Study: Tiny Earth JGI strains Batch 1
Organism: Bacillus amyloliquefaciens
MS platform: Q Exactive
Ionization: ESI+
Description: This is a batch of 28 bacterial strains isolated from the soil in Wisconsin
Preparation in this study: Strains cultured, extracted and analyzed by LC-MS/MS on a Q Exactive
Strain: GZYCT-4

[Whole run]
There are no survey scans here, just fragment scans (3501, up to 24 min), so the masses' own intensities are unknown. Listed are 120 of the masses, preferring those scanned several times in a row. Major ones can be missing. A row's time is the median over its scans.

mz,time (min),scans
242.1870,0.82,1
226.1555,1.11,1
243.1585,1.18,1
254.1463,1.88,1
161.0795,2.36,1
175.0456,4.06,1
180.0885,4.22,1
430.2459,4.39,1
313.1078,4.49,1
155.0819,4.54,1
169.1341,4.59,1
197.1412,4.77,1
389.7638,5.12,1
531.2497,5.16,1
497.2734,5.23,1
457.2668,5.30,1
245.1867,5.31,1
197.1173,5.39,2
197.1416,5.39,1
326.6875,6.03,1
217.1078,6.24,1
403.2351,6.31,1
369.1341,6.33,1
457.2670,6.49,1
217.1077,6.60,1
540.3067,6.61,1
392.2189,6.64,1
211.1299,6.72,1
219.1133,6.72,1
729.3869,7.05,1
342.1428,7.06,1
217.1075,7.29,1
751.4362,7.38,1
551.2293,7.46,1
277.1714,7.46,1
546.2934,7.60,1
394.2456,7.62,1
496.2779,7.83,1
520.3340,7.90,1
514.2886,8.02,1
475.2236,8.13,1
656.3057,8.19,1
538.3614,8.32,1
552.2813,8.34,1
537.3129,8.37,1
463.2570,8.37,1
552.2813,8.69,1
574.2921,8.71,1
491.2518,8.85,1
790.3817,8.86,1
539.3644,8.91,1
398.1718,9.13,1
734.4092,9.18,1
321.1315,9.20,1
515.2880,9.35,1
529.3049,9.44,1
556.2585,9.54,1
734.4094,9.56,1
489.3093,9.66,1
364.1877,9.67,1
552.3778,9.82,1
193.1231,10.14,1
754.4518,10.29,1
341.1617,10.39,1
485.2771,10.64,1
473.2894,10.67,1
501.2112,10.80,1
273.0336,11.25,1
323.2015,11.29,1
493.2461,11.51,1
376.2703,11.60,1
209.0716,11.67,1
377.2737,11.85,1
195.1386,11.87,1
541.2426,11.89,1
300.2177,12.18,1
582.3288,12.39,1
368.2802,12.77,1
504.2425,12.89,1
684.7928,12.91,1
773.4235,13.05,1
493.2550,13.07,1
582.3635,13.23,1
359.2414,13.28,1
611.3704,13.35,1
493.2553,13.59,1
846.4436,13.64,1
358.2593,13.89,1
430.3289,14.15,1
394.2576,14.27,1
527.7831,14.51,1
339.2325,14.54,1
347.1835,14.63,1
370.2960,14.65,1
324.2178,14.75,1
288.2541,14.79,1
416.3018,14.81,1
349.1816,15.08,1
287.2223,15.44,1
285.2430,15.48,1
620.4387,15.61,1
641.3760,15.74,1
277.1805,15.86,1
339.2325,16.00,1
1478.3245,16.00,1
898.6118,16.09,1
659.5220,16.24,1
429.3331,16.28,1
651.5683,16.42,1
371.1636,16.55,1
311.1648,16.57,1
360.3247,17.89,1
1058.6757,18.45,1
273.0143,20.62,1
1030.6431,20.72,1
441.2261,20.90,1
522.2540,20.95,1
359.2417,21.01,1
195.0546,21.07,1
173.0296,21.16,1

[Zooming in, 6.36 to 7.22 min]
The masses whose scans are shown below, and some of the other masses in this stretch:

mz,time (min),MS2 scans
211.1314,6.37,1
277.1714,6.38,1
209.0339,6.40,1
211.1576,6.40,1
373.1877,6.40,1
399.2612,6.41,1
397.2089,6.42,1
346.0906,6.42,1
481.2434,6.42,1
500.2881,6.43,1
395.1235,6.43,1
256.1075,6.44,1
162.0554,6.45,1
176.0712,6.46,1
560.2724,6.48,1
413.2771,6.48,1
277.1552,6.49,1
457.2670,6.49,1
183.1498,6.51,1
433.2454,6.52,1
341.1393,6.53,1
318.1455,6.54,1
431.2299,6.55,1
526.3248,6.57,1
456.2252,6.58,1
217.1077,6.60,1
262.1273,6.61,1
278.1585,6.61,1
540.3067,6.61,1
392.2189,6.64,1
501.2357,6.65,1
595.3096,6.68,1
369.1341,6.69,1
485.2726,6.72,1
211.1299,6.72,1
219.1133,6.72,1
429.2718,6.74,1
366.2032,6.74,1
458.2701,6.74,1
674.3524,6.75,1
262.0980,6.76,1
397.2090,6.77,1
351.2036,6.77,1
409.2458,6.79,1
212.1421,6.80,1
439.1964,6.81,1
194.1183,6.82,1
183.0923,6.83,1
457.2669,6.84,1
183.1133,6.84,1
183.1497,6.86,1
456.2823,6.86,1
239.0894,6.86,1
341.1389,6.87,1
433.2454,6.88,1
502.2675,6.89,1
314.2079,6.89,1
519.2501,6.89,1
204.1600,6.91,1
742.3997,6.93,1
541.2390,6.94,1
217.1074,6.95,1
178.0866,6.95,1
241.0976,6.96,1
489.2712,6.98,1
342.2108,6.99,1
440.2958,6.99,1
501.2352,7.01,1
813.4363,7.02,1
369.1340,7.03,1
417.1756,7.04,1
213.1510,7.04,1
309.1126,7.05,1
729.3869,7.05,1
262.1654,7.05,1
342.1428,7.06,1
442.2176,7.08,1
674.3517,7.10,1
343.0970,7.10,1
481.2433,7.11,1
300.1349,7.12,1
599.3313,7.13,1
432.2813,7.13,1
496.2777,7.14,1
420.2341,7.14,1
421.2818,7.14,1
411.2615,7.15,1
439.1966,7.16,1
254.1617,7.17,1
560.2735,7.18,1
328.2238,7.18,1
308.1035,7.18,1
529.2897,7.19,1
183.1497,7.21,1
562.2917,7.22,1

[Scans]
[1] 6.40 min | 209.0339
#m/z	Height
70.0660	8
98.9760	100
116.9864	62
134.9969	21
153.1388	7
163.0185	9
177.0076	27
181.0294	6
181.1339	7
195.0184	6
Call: Likely calcium adduct ion: CaC5H13O6+.

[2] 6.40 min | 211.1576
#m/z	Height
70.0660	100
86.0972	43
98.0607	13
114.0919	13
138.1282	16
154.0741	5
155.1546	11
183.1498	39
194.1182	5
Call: By mass alone: 155.1546 C9H19N2+, 138.1282 C9H16N+, 114.0919 C6H12NO+, 98.0607 C5H8NO+, 86.0972 C5H12N+.

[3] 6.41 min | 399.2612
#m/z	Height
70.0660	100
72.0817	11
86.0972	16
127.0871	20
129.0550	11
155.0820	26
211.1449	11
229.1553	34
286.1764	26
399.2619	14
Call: Ion C19H35N4O5+, likely [M+H]+ of C19H34N4O5; structure open. Class: Polypeptides.
Peaks: 399.2619 = C19H35N4O5+ (precursor) | 286.1764 = C13H24N3O4+ loss of C6H11NO | 229.1553 = C11H21N2O3+ loss of C8H14N2O2 | 211.1449 = C11H19N2O2+ loss of C8H16N2O3 | 155.0820 = C7H11N2O2+ | 129.0550 = C6H9O3+ | 127.0871 = C6H11N2O+ | 86.0972 = C5H12N+ | 72.0817 = C4H10N+ | 70.0660 = C4H8N+

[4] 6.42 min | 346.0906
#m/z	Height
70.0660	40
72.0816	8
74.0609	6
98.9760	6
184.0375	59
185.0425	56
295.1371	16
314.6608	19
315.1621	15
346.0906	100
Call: Mass differences fit C6H10O5 to 184.0375.

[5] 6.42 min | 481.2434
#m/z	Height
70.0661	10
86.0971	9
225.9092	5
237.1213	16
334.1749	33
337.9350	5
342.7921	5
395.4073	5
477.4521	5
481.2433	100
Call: Ion C24H34N4NaO5+, likely [M+Na]+ of C24H34N4O5; structure open. Class: Polypeptides. A better scan would help confirm this.
Possible structures for C24H34N4O5 [M+Na]+ (probability): CC(C)C(N)C(=O)N1CCCC1C(=O)N1CCCC1C(=O)NC(Cc1ccccc1)C(=O)O (in silico) (0.20) | none of these (0.80)
Peaks: 481.2433 = C24H34N4NaO5+ (precursor) | 334.1749 = C15H25N3NaO4+ loss of C9H9NO | 237.1213 = C10H18N2NaO3+ | 86.0971 = C5H12N+ | 70.0661 = C4H8N+

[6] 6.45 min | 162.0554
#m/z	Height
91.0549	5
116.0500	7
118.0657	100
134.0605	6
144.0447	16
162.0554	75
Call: [M+H]+ of Indole-3-carboxylic acid (C9H7NO2); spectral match. c1ccc2c(C(=O)O)c[nH]c2c1. Class: Indoles and derivatives.
Peaks: 162.0554 = C9H8NO2+ (precursor) | 144.0447 = C9H6NO+ loss of H2O | 134.0605 = C8H8NO+ loss of CO | 118.0657 = C8H8N+ loss of CO2 | 116.0500 = C8H6N+ loss of CH2O2 | 91.0549 = C7H7+ loss of C2HNO2

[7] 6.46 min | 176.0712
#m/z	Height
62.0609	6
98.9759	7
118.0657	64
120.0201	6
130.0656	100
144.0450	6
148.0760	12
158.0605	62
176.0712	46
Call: Ion C10H10NO2+, likely [M+H]+ of C10H9NO2; structure open.
Peaks: 176.0712 = C10H10NO2+ (precursor) | 158.0605 = C10H8NO+ loss of H2O | 148.0760 = C9H10NO+ loss of CO | 144.0450 = C9H6NO+ loss of CH4O | 130.0656 = C9H8N+ loss of CH2O2 | 118.0657 = C8H8N+ loss of C2H2O2

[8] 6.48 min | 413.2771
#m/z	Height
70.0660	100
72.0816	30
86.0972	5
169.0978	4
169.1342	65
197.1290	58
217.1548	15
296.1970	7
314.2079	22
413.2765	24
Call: Ion C20H37N4O5+, likely [M+H]+ of C20H36N4O5; structure open. Class: Polypeptides.
Possible structures for C20H36N4O5 [M+H]+ (probability): CC(C)C(NC(=O)C(NC(=O)C(NC(=O)C1CCCN1)C(C)C)C(C)C)C(=O)O (in silico) (0.20) | none of these (0.80)
Peaks: 413.2765 = C20H37N4O5+ (precursor) | 314.2079 = C15H28N3O4+ loss of C5H9NO | 217.1548 = C10H21N2O3+ loss of C10H16N2O2 | 197.1290 = C10H17N2O2+ | 169.1342 = C9H17N2O+ | 86.0972 = C5H12N+ | 72.0816 = C4H10N+ | 70.0660 = C4H8N+

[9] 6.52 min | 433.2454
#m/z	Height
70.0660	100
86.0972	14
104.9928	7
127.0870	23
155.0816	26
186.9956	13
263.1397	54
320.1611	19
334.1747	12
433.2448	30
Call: Ion C22H33N4O5+, likely [M+H]+ of C22H32N4O5; structure open. Class: Polypeptides.
Peaks: 433.2448 = C22H33N4O5+ (precursor) | 320.1611 = C16H22N3O4+ loss of C6H11NO | 263.1397 = C14H19N2O3+ loss of C8H14N2O2 | 155.0816 = C7H11N2O2+ | 127.0870 = C6H11N2O+ | 86.0972 = C5H12N+ | 70.0660 = C4H8N+

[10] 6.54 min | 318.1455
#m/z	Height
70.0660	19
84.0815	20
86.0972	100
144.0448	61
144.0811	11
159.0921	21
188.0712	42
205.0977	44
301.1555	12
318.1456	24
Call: Ion C16H20N3O4+, likely [M+H]+ of C16H19N3O4; structure open. Class: Carboxylic acids and derivatives.
Peaks: 318.1456 = C16H20N3O4+ (precursor) | 205.0977 = C11H13N2O2+ loss of C5H7NO2 | 188.0712 = C11H10NO2+ loss of C5H10N2O2 | 159.0921 = C10H11N2+ loss of C6H9NO4 | 144.0811 = C10H10N+ loss of C6H10N2O4 | 144.0448 = C9H6NO+ loss of C7H14N2O3 | 86.0972 = C5H12N+ | 84.0815 = C5H10N+ | 70.0660 = C4H8N+

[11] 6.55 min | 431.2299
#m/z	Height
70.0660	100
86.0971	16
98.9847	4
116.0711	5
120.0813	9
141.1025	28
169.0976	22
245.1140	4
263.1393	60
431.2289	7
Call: Ion C22H31N4O5+, likely [M+H]+ of C22H30N4O5; structure open. Class: Polypeptides. A better scan would help confirm this.
Possible structures for C22H30N4O5 [M+H]+ (probability): CC(N)C(=O)N1CCCC1C(=O)NC(Cc1ccccc1)C(=O)N1CCCC1C(=O)O (in silico) (0.17) | none of these (0.83)
Peaks: 431.2289 = C22H31N4O5+ (precursor) | 263.1393 = C14H19N2O3+ loss of C8H12N2O2 | 169.0976 = C8H13N2O2+ | 141.1025 = C7H13N2O+ | 120.0813 = C8H10N+ | 116.0711 = C5H10NO2+ | 86.0971 = C5H12N+ | 70.0660 = C4H8N+

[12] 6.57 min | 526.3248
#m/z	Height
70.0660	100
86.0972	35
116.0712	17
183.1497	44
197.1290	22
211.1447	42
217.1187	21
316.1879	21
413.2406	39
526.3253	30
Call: Ion C25H44N5O7+, likely [M+H]+ of C25H43N5O7; structure open. Class: Polypeptides.
Possible structures for C25H43N5O7 [M+H]+ (probability): CCC(C)C(N)C(=O)N1CCCC1C(=O)N1CCCC1C(=O)NC(C(=O)NC(C(=O)O)C(C)C)C(C)O (in silico) (0.07) | CC(C)CC(N)C(=O)N1CCCC1C(=O)N1CCCC1C(=O)NC(C(=O)NC(C(=O)O)C(C)C)C(C)O (in silico) (0.05) | none of these (0.88)
Peaks: 526.3253 = C25H44N5O7+ (precursor) | 413.2406 = C19H33N4O6+ loss of C6H11NO | 316.1879 = C14H26N3O5+ | 217.1187 = C9H17N2O4+ | 211.1447 = C11H19N2O2+ | 197.1290 = C10H17N2O2+ | 183.1497 = C10H19N2O+ | 116.0712 = C5H10NO2+ | 86.0972 = C5H12N+ | 70.0660 = C4H8N+

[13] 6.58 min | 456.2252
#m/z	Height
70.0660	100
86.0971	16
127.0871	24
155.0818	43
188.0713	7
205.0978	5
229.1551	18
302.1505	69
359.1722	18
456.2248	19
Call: Ion C23H30N5O5+, likely [M+H]+ of C23H29N5O5; structure open. Class: Polypeptides.
Possible structures for C23H29N5O5 [M+H]+ (probability): O=C(O)C(Cc1c[nH]c2ccccc12)NC(=O)C1CCCN1C(=O)CNC(=O)C1CCCN1 (in silico) (0.13) | none of these (0.87)
Peaks: 456.2248 = C23H30N5O5+ (precursor) | 359.1722 = C18H23N4O4+ loss of C5H7NO | 302.1505 = C16H20N3O3+ loss of C7H10N2O2 | 229.1551 = C11H21N2O3+ | 205.0978 = C11H13N2O2+ | 188.0713 = C11H10NO2+ | 155.0818 = C7H11N2O2+ | 127.0871 = C6H11N2O+ | 86.0971 = C5H12N+ | 70.0660 = C4H8N+

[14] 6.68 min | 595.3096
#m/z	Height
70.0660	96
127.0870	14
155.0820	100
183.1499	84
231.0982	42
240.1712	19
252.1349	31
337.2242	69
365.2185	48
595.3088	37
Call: Ion C27H43N6O9+, likely [M+H]+ of C27H42N6O9; structure open.
Possible structures for C27H42N6O9 [M+H]+ (probability): CCC(C)C(NC(=O)C1CCCN1C(=O)CNC(=O)C1CCCN1)C(=O)N1CCCC1C(=O)NC(CC(=O)O)C(=O)O (in silico) (0.15) | none of these (0.85)
Peaks: 595.3088 = C27H43N6O9+ (precursor) | 365.2185 = C17H33O8+ | 252.1349 = C12H18N3O3+ | 240.1712 = C12H22N3O2+ | 231.0982 = C9H15N2O5+ | 183.1499 = C10H19N2O+ | 155.0820 = C7H11N2O2+ | 127.0870 = C6H11N2O+ | 70.0660 = C4H8N+

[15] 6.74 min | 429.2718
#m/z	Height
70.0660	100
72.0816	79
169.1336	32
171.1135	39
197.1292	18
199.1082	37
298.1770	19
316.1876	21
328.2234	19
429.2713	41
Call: Ion C20H37N4O6+, likely [M+H]+ of C20H36N4O6; structure open.
Peaks: 429.2713 = C20H37N4O6+ (precursor) | 328.2234 = C16H30N3O4+ loss of C4H7NO2 | 316.1876 = C14H26N3O5+ loss of C6H11NO | 298.1770 = C14H24N3O4+ loss of C6H13NO2 | 199.1082 = C9H15N2O3+ | 197.1292 = C10H17N2O2+ | 171.1135 = C8H15N2O2+ | 169.1336 = C9H17N2O+ | 72.0816 = C4H10N+ | 70.0660 = C4H8N+

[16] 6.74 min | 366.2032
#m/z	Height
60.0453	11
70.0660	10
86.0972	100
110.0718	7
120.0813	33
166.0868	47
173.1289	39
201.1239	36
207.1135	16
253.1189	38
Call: Ion C18H28N3O5+, likely [M+H]+ of C18H27N3O5; structure open. Class: Polypeptides.
Possible structures for C18H27N3O5 [M+H]+ (probability): Ile-Ser-Phe, CCC(C)C(N)C(=O)NC(CO)C(=O)NC(Cc1ccccc1)C(=O)O (0.50) | Leu-Ser-Phe, CC(C)CC(N)C(=O)NC(CO)C(=O)NC(Cc1ccccc1)C(=O)O (0.12) | none of these (0.38)
Peaks: 253.1189 = C12H17N2O4+ loss of C6H11NO | 207.1135 = C11H15N2O2+ loss of C7H13NO3 | 201.1239 = C9H17N2O3+ loss of C9H11NO2 | 173.1289 = C8H17N2O2+ loss of C10H11NO3 | 166.0868 = C9H12NO2+ | 120.0813 = C8H10N+ | 110.0718 = C5H8N3+ | 86.0972 = C5H12N+ | 70.0660 = C4H8N+ | 60.0453 = C2H6NO+

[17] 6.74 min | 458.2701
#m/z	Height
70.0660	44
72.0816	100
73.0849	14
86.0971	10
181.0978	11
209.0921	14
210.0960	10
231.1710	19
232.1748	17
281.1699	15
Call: Ion C21H37N4O7+, likely [M+H]+ of C21H36N4O7; structure open. What was isolated is the M+1 isotope of that ion.

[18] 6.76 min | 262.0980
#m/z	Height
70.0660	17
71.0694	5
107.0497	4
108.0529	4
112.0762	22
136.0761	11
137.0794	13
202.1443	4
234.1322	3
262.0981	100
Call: By mass alone: 136.0761 C8H10NO+, 107.0497 C7H7O+.

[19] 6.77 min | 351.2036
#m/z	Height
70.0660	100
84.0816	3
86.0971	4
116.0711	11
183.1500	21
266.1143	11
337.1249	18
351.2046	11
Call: Composition C17H27N4O4+; not identified further. Class: Carboxylic acids and derivatives.
Peaks: 351.2046 = C17H27N4O4+ (precursor) | 266.1143 = C12H16N3O4+ loss of C5H11N | 183.1500 = C10H19N2O+ loss of C7H8N2O3 | 116.0711 = C5H10NO2+ | 70.0660 = C4H8N+

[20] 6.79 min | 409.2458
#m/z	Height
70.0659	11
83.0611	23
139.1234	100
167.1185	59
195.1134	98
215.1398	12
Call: Ion C20H33N4O5+, likely [M+H]+ of C20H32N4O5; structure open. Class: Carboxylic acids and derivatives.
Peaks: 215.1398 = C10H19N2O3+ loss of C10H14N2O2 | 195.1134 = C10H15N2O2+ | 167.1185 = C9H15N2O+ | 139.1234 = C8H15N2+ | 83.0611 = C4H7N2+ | 70.0659 = C4H8N+

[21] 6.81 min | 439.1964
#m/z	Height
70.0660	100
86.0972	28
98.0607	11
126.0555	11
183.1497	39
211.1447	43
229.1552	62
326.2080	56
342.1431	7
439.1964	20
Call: Ion C21H28N4NaO5+, likely [M+Na]+ of C21H28N4O5; structure open. Class: Polypeptides. This ion alone may not settle the call.
Peaks: 439.1964 = C21H28N4NaO5+ (precursor) | 342.1431 = C16H21N3NaO4+ loss of C5H7NO | 229.1552 = C11H21N2O3+ | 211.1447 = C11H19N2O2+ | 183.1497 = C10H19N2O+ | 126.0555 = C6H8NO2+ | 98.0607 = C5H8NO+ | 86.0972 = C5H12N+ | 70.0660 = C4H8N+

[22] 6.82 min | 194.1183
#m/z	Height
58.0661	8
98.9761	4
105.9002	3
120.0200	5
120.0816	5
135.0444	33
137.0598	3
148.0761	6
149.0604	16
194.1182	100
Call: Composition C11H16NO2+; not identified further.
Peaks: 194.1182 = C11H16NO2+ (precursor) | 149.0604 = C9H9O2+ loss of C2H7N | 148.0761 = C9H10NO+ loss of C2H6O | 137.0598 = C8H9O2+ loss of C3H7N | 135.0444 = C8H7O2+ loss of C3H9N | 120.0816 = C8H10N+ loss of C3H6O2 | 58.0661 = C3H8N+ loss of C8H8O2

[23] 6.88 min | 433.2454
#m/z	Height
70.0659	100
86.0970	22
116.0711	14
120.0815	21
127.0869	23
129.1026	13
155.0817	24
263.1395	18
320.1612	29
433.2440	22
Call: Ion C22H33N4O5+, likely [M+H]+ of C22H32N4O5; structure open. Class: Polypeptides.
Peaks: 433.2440 = C22H33N4O5+ (precursor) | 320.1612 = C16H22N3O4+ loss of C6H11NO | 263.1395 = C14H19N2O3+ loss of C8H14N2O2 | 155.0817 = C7H11N2O2+ | 129.1026 = C6H13N2O+ | 127.0869 = C6H11N2O+ | 120.0815 = C8H10N+ | 116.0711 = C5H10NO2+ | 86.0970 = C5H12N+ | 70.0659 = C4H8N+

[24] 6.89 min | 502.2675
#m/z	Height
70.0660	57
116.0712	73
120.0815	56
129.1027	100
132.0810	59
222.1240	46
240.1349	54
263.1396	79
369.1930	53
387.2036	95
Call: Ion C25H36N5O6+, likely [M+H]+ of C25H35N5O6; structure open.
Possible structures for C25H35N5O6 [M+H]+ (probability): NCCCCC(NC(=O)C1CCC(=O)N1)C(=O)NC(Cc1ccccc1)C(=O)N1CCCC1C(=O)O (in silico) (0.20) | none of these (0.80)
Peaks: 387.2036 = C20H27N4O4+ loss of C5H9NO2 | 369.1930 = C20H25N4O3+ loss of C5H11NO3 | 263.1396 = C14H19N2O3+ | 240.1349 = C11H18N3O3+ | 222.1240 = C11H16N3O2+ | 132.0810 = C9H10N+ | 129.1027 = C6H13N2O+ | 120.0815 = C8H10N+ | 116.0712 = C5H10NO2+ | 70.0660 = C4H8N+

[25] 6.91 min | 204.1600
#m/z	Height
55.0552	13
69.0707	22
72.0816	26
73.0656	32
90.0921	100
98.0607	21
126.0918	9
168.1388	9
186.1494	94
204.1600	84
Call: Ion C10H22NO3+, likely [M+H]+ of C10H21NO3; structure open.
Peaks: 204.1600 = C10H22NO3+ (precursor) | 186.1494 = C10H20NO2+ loss of H2O | 168.1388 = C10H18NO+ loss of 2 H2O | 126.0918 = C7H12NO+ | 98.0607 = C5H8NO+ | 90.0921 = C4H12NO+ loss of C6H10O2 | 73.0656 = C4H9O+ loss of C6H13NO2 | 72.0816 = C4H10N+ loss of C6H12O3 | 69.0707 = C5H9+ loss of C5H13NO3 | 55.0552 = C4H7+ loss of C6H15NO3

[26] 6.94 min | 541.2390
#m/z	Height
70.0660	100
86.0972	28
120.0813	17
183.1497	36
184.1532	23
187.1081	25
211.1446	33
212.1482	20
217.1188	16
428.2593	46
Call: By mass alone: 120.0813 C8H10N+, 86.0972 C5H12N+.

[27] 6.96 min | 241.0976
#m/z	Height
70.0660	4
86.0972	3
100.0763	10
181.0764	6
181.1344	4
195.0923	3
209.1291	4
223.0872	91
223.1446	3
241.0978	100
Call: Ion C14H13N2O2+, likely [M+H]+ of C14H12N2O2; structure open.
Possible structures for C14H12N2O2 [M+H]+ (probability): O=C(O)CCc1nccc2c1[nH]c1ccccc12 (0.14) | none of these (0.86)
Peaks: 241.0978 = C14H13N2O2+ (precursor) | 223.0872 = C14H11N2O+ loss of H2O | 181.0764 = C12H9N2+ loss of C2H4O2 | 70.0660 = C4H8N+ loss of C10H5NO2

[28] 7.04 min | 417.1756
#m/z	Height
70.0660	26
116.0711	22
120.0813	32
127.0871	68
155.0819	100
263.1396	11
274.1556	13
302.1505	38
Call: By mass alone: 155.0819 C7H11N2O2+, 127.0871 C6H11N2O+, 120.0813 C8H10N+, 116.0711 C5H10NO2+.

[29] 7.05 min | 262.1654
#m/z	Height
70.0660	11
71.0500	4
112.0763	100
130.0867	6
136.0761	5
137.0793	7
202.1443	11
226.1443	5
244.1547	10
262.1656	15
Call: Ion C12H24NO5+, likely [M+H]+ of C12H23NO5; structure open.
Peaks: 262.1656 = C12H24NO5+ (precursor) | 244.1547 = C12H22NO4+ loss of H2O | 226.1443 = C12H20NO3+ loss of 2 H2O | 202.1443 = C10H20NO3+ loss of C2H4O2 | 136.0761 = C8H10NO+ | 130.0867 = C6H12NO2+ loss of C6H12O3 | 112.0763 = C6H10NO+ loss of C6H14O4 | 70.0660 = C4H8N+ loss of C8H16O5

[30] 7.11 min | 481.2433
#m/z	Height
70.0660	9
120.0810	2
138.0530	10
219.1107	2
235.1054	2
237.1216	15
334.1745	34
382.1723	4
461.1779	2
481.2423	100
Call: Ion C24H34N4NaO5+, likely [M+Na]+ of C24H34N4O5; structure open. Class: Polypeptides.
Possible structures for C24H34N4O5 [M+Na]+ (probability): CC(C)C(N)C(=O)N1CCCC1C(=O)N1CCCC1C(=O)NC(Cc1ccccc1)C(=O)O (in silico) (0.22) | none of these (0.78)
Peaks: 481.2423 = C24H34N4NaO5+ (precursor) | 334.1745 = C15H25N3NaO4+ loss of C9H9NO | 237.1216 = C10H18N2NaO3+ | 219.1107 = C10H16N2NaO2+ | 138.0530 = C5H9NNaO2+ | 120.0810 = C8H10N+ | 70.0660 = C4H8N+

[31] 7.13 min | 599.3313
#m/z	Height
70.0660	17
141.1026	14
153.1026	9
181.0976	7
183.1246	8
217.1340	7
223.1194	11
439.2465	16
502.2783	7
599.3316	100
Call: Ion C29H43N8O6+, likely [M+H]+ of C29H42N8O6; structure open.
Peaks: 599.3316 = C29H43N8O6+ (precursor) | 502.2783 = C24H36N7O5+ loss of C5H7NO | 439.2465 = C23H31N6O3+ loss of C6H12N2O3 | 217.1340 = C13H17N2O+ | 183.1246 = C8H15N4O+ | 181.0976 = C9H13N2O2+ | 153.1026 = C8H13N2O+ | 141.1026 = C7H13N2O+ | 70.0660 = C4H8N+

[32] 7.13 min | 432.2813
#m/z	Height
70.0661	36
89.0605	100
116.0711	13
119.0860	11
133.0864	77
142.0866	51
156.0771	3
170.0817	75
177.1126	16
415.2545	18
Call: Best ion formula, uncertain: C18H42NO10+.
Peaks: 415.2545 = C18H39O10+ loss of NH3 | 177.1126 = C8H17O4+ | 170.0817 = C8H12NO3+ | 142.0866 = C7H12NO2+ | 133.0864 = C6H13O3+ | 119.0860 = C9H11+ | 116.0711 = C5H10NO2+ | 89.0605 = C4H9O2+ | 70.0661 = C4H8N+

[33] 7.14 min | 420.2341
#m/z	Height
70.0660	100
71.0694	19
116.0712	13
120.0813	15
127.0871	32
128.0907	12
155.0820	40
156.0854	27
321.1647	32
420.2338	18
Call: By mass alone: 155.0820 C7H11N2O2+, 127.0871 C6H11N2O+, 120.0813 C8H10N+, 116.0712 C5H10NO2+.

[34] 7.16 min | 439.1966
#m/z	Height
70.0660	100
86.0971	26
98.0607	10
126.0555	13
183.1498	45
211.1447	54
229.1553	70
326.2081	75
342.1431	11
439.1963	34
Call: Ion C21H28N4NaO5+, likely [M+Na]+ of C21H28N4O5; structure open. Class: Polypeptides. This ion alone may not settle the call.
Peaks: 439.1963 = C21H28N4NaO5+ (precursor) | 342.1431 = C16H21N3NaO4+ loss of C5H7NO | 229.1553 = C11H21N2O3+ | 211.1447 = C11H19N2O2+ | 183.1498 = C10H19N2O+ | 126.0555 = C6H8NO2+ | 98.0607 = C5H8NO+ | 86.0971 = C5H12N+ | 70.0660 = C4H8N+

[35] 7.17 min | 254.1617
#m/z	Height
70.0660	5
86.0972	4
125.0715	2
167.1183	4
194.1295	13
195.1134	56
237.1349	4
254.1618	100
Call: [M+H]+ of C11H19N5O2; a weak lead is Verpacamide A, NC(N)=NCCCC1NC(=O)C2CCCN2C1=O or something close to it. Class: Carboxylic acids and derivatives.
Peaks: 254.1618 = C11H20N5O2+ (precursor) | 237.1349 = C11H17N4O2+ loss of NH3 | 195.1134 = C10H15N2O2+ loss of CH5N3 | 194.1295 = C10H16N3O+ loss of CH4N2O | 167.1183 = C9H15N2O+ loss of C2H5N3O | 86.0972 = C5H12N+ loss of C6H8N4O2 | 70.0660 = C4H8N+ loss of C7H12N4O2

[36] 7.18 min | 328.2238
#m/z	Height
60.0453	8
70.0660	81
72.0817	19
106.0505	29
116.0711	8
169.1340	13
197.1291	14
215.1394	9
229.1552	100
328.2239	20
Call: [M+H]+ of C16H29N3O4; a weak lead is Diprotin B, CC(C)CC(NC(=O)C1CCCN1C(=O)C(N)C(C)C)C(=O)O or something close to it. Class: Carboxylic acids and derivatives.
Possible structures for C16H29N3O4 [M+H]+ (probability): Diprotin B, CC(C)CC(NC(=O)C1CCCN1C(=O)C(N)C(C)C)C(=O)O (0.30) | CCC(C)C(NC(=O)C1CCCN1C(=O)C(N)C(C)C)C(=O)O (0.11) | none of these (0.59)
Peaks: 328.2239 = C16H30N3O4+ (precursor) | 229.1552 = C11H21N2O3+ loss of C5H9NO | 215.1394 = C10H19N2O3+ loss of C6H11NO | 197.1291 = C10H17N2O2+ loss of C6H13NO2 | 169.1340 = C9H17N2O+ loss of C7H13NO3 | 116.0711 = C5H10NO2+ | 106.0505 = C3H8NO3+ | 72.0817 = C4H10N+ | 70.0660 = C4H8N+ | 60.0453 = C2H6NO+

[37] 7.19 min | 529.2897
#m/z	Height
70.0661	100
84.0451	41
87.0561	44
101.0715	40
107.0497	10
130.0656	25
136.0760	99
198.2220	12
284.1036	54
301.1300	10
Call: By mass alone: 136.0760 C8H10NO+, 130.0656 C9H8N+, 107.0497 C7H7O+, 101.0715 C4H9N2O+, 87.0561 C3H7N2O+, 84.0451 C4H6NO+.

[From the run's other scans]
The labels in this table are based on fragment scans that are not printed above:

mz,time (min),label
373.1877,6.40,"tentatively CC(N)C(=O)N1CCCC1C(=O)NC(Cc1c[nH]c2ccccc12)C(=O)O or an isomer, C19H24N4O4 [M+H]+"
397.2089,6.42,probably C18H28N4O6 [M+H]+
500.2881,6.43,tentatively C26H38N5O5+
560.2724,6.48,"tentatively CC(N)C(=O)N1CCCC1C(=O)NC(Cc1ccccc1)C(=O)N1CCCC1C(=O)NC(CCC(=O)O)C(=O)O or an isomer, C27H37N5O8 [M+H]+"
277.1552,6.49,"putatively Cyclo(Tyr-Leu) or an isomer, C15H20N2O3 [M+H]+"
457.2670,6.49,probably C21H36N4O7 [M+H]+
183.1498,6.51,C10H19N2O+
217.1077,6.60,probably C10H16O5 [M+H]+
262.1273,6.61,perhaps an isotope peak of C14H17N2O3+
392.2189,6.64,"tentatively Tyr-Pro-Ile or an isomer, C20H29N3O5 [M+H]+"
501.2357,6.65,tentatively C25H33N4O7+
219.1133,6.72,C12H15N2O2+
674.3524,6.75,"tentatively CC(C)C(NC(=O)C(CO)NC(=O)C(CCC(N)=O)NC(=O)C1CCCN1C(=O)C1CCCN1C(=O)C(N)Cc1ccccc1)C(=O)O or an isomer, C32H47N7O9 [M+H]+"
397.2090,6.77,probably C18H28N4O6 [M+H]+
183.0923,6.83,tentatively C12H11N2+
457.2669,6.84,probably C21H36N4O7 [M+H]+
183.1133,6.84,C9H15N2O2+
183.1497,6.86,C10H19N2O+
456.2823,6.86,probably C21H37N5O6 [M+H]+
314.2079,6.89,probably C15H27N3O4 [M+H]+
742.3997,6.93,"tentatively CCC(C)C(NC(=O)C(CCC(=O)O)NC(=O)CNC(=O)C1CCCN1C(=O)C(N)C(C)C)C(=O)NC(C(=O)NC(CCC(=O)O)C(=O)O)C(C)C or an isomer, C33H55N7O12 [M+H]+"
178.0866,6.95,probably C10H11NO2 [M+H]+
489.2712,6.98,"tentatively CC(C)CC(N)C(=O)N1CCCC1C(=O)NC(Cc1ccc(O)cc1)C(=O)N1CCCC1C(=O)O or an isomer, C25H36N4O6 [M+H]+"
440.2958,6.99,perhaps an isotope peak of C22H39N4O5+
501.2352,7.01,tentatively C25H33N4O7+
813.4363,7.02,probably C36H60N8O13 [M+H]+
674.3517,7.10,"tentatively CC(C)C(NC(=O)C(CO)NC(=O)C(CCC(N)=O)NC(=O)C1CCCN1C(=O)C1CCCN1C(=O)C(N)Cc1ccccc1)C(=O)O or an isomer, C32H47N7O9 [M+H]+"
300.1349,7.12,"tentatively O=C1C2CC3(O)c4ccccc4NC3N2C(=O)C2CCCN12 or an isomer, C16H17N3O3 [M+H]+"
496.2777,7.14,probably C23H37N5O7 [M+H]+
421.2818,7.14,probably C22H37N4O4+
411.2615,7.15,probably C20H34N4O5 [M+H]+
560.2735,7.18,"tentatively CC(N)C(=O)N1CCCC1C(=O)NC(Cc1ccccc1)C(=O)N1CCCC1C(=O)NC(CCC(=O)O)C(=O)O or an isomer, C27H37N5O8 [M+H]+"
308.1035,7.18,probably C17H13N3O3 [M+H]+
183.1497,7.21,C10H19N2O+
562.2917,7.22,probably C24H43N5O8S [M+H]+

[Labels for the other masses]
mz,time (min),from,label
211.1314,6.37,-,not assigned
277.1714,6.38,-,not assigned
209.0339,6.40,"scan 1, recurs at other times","probably a calcium adduct ion (perhaps background, or a peak's tail)"
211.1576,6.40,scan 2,not assigned
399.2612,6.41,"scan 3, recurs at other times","probably C19H34N4O5 [M+H]+ (perhaps background, or a peak's tail)"
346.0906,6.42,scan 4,not assigned
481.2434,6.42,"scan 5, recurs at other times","probably C24H34N4O5 [M+Na]+ (perhaps background, or a peak's tail)"
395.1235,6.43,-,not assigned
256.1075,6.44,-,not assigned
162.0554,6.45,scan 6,"putatively Indole-3-carboxylic acid, C9H7NO2 [M+H]+"
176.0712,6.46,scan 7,probably C10H9NO2 [M+H]+
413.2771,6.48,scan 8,probably C20H36N4O5 [M+H]+
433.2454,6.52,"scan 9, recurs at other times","probably C22H32N4O5 [M+H]+ (perhaps background, or a peak's tail)"
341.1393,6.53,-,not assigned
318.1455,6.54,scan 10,probably C16H19N3O4 [M+H]+
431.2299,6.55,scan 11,probably C22H30N4O5 [M+H]+
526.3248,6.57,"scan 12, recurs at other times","probably C25H43N5O7 [M+H]+ (perhaps background, or a peak's tail)"
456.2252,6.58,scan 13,probably C23H29N5O5 [M+H]+
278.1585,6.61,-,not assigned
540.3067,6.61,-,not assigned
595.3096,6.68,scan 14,probably C27H42N6O9 [M+H]+
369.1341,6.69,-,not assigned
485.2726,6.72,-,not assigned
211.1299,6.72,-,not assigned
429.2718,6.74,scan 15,probably C20H36N4O6 [M+H]+
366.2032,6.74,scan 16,probably C18H27N3O5 [M+H]+
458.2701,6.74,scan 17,perhaps an isotope peak of C21H37N4O7+
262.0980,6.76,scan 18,not assigned
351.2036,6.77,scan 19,C17H27N4O4+
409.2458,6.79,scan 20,probably C20H32N4O5 [M+H]+
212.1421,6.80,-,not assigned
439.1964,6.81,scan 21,probably C21H28N4O5 [M+Na]+
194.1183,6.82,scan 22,C11H16NO2+
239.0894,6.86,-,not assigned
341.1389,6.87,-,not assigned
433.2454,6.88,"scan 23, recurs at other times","probably C22H32N4O5 [M+H]+ (perhaps background, or a peak's tail)"
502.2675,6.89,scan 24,probably C25H35N5O6 [M+H]+
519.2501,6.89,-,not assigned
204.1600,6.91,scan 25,probably C10H21NO3 [M+H]+
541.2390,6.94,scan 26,not assigned
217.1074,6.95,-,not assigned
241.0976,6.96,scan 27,probably C14H12N2O2 [M+H]+
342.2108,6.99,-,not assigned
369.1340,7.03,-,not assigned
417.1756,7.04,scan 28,not assigned
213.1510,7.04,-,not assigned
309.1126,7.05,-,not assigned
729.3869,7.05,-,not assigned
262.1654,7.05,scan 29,probably C12H23NO5 [M+H]+
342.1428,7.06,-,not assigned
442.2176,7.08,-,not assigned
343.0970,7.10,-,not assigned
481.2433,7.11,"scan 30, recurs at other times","probably C24H34N4O5 [M+Na]+ (perhaps background, or a peak's tail)"
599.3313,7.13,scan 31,probably C29H42N8O6 [M+H]+
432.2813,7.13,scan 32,tentatively C18H42NO10+
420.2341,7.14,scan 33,not assigned
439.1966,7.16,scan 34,probably C21H28N4O5 [M+Na]+
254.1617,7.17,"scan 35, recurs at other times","tentatively Verpacamide A or an isomer, C11H19N5O2 [M+H]+ (perhaps background, or a peak's tail)"
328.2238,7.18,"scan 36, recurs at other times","tentatively Diprotin B or an isomer, C16H29N3O4 [M+H]+ (perhaps background, or a peak's tail)"
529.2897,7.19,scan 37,not assigned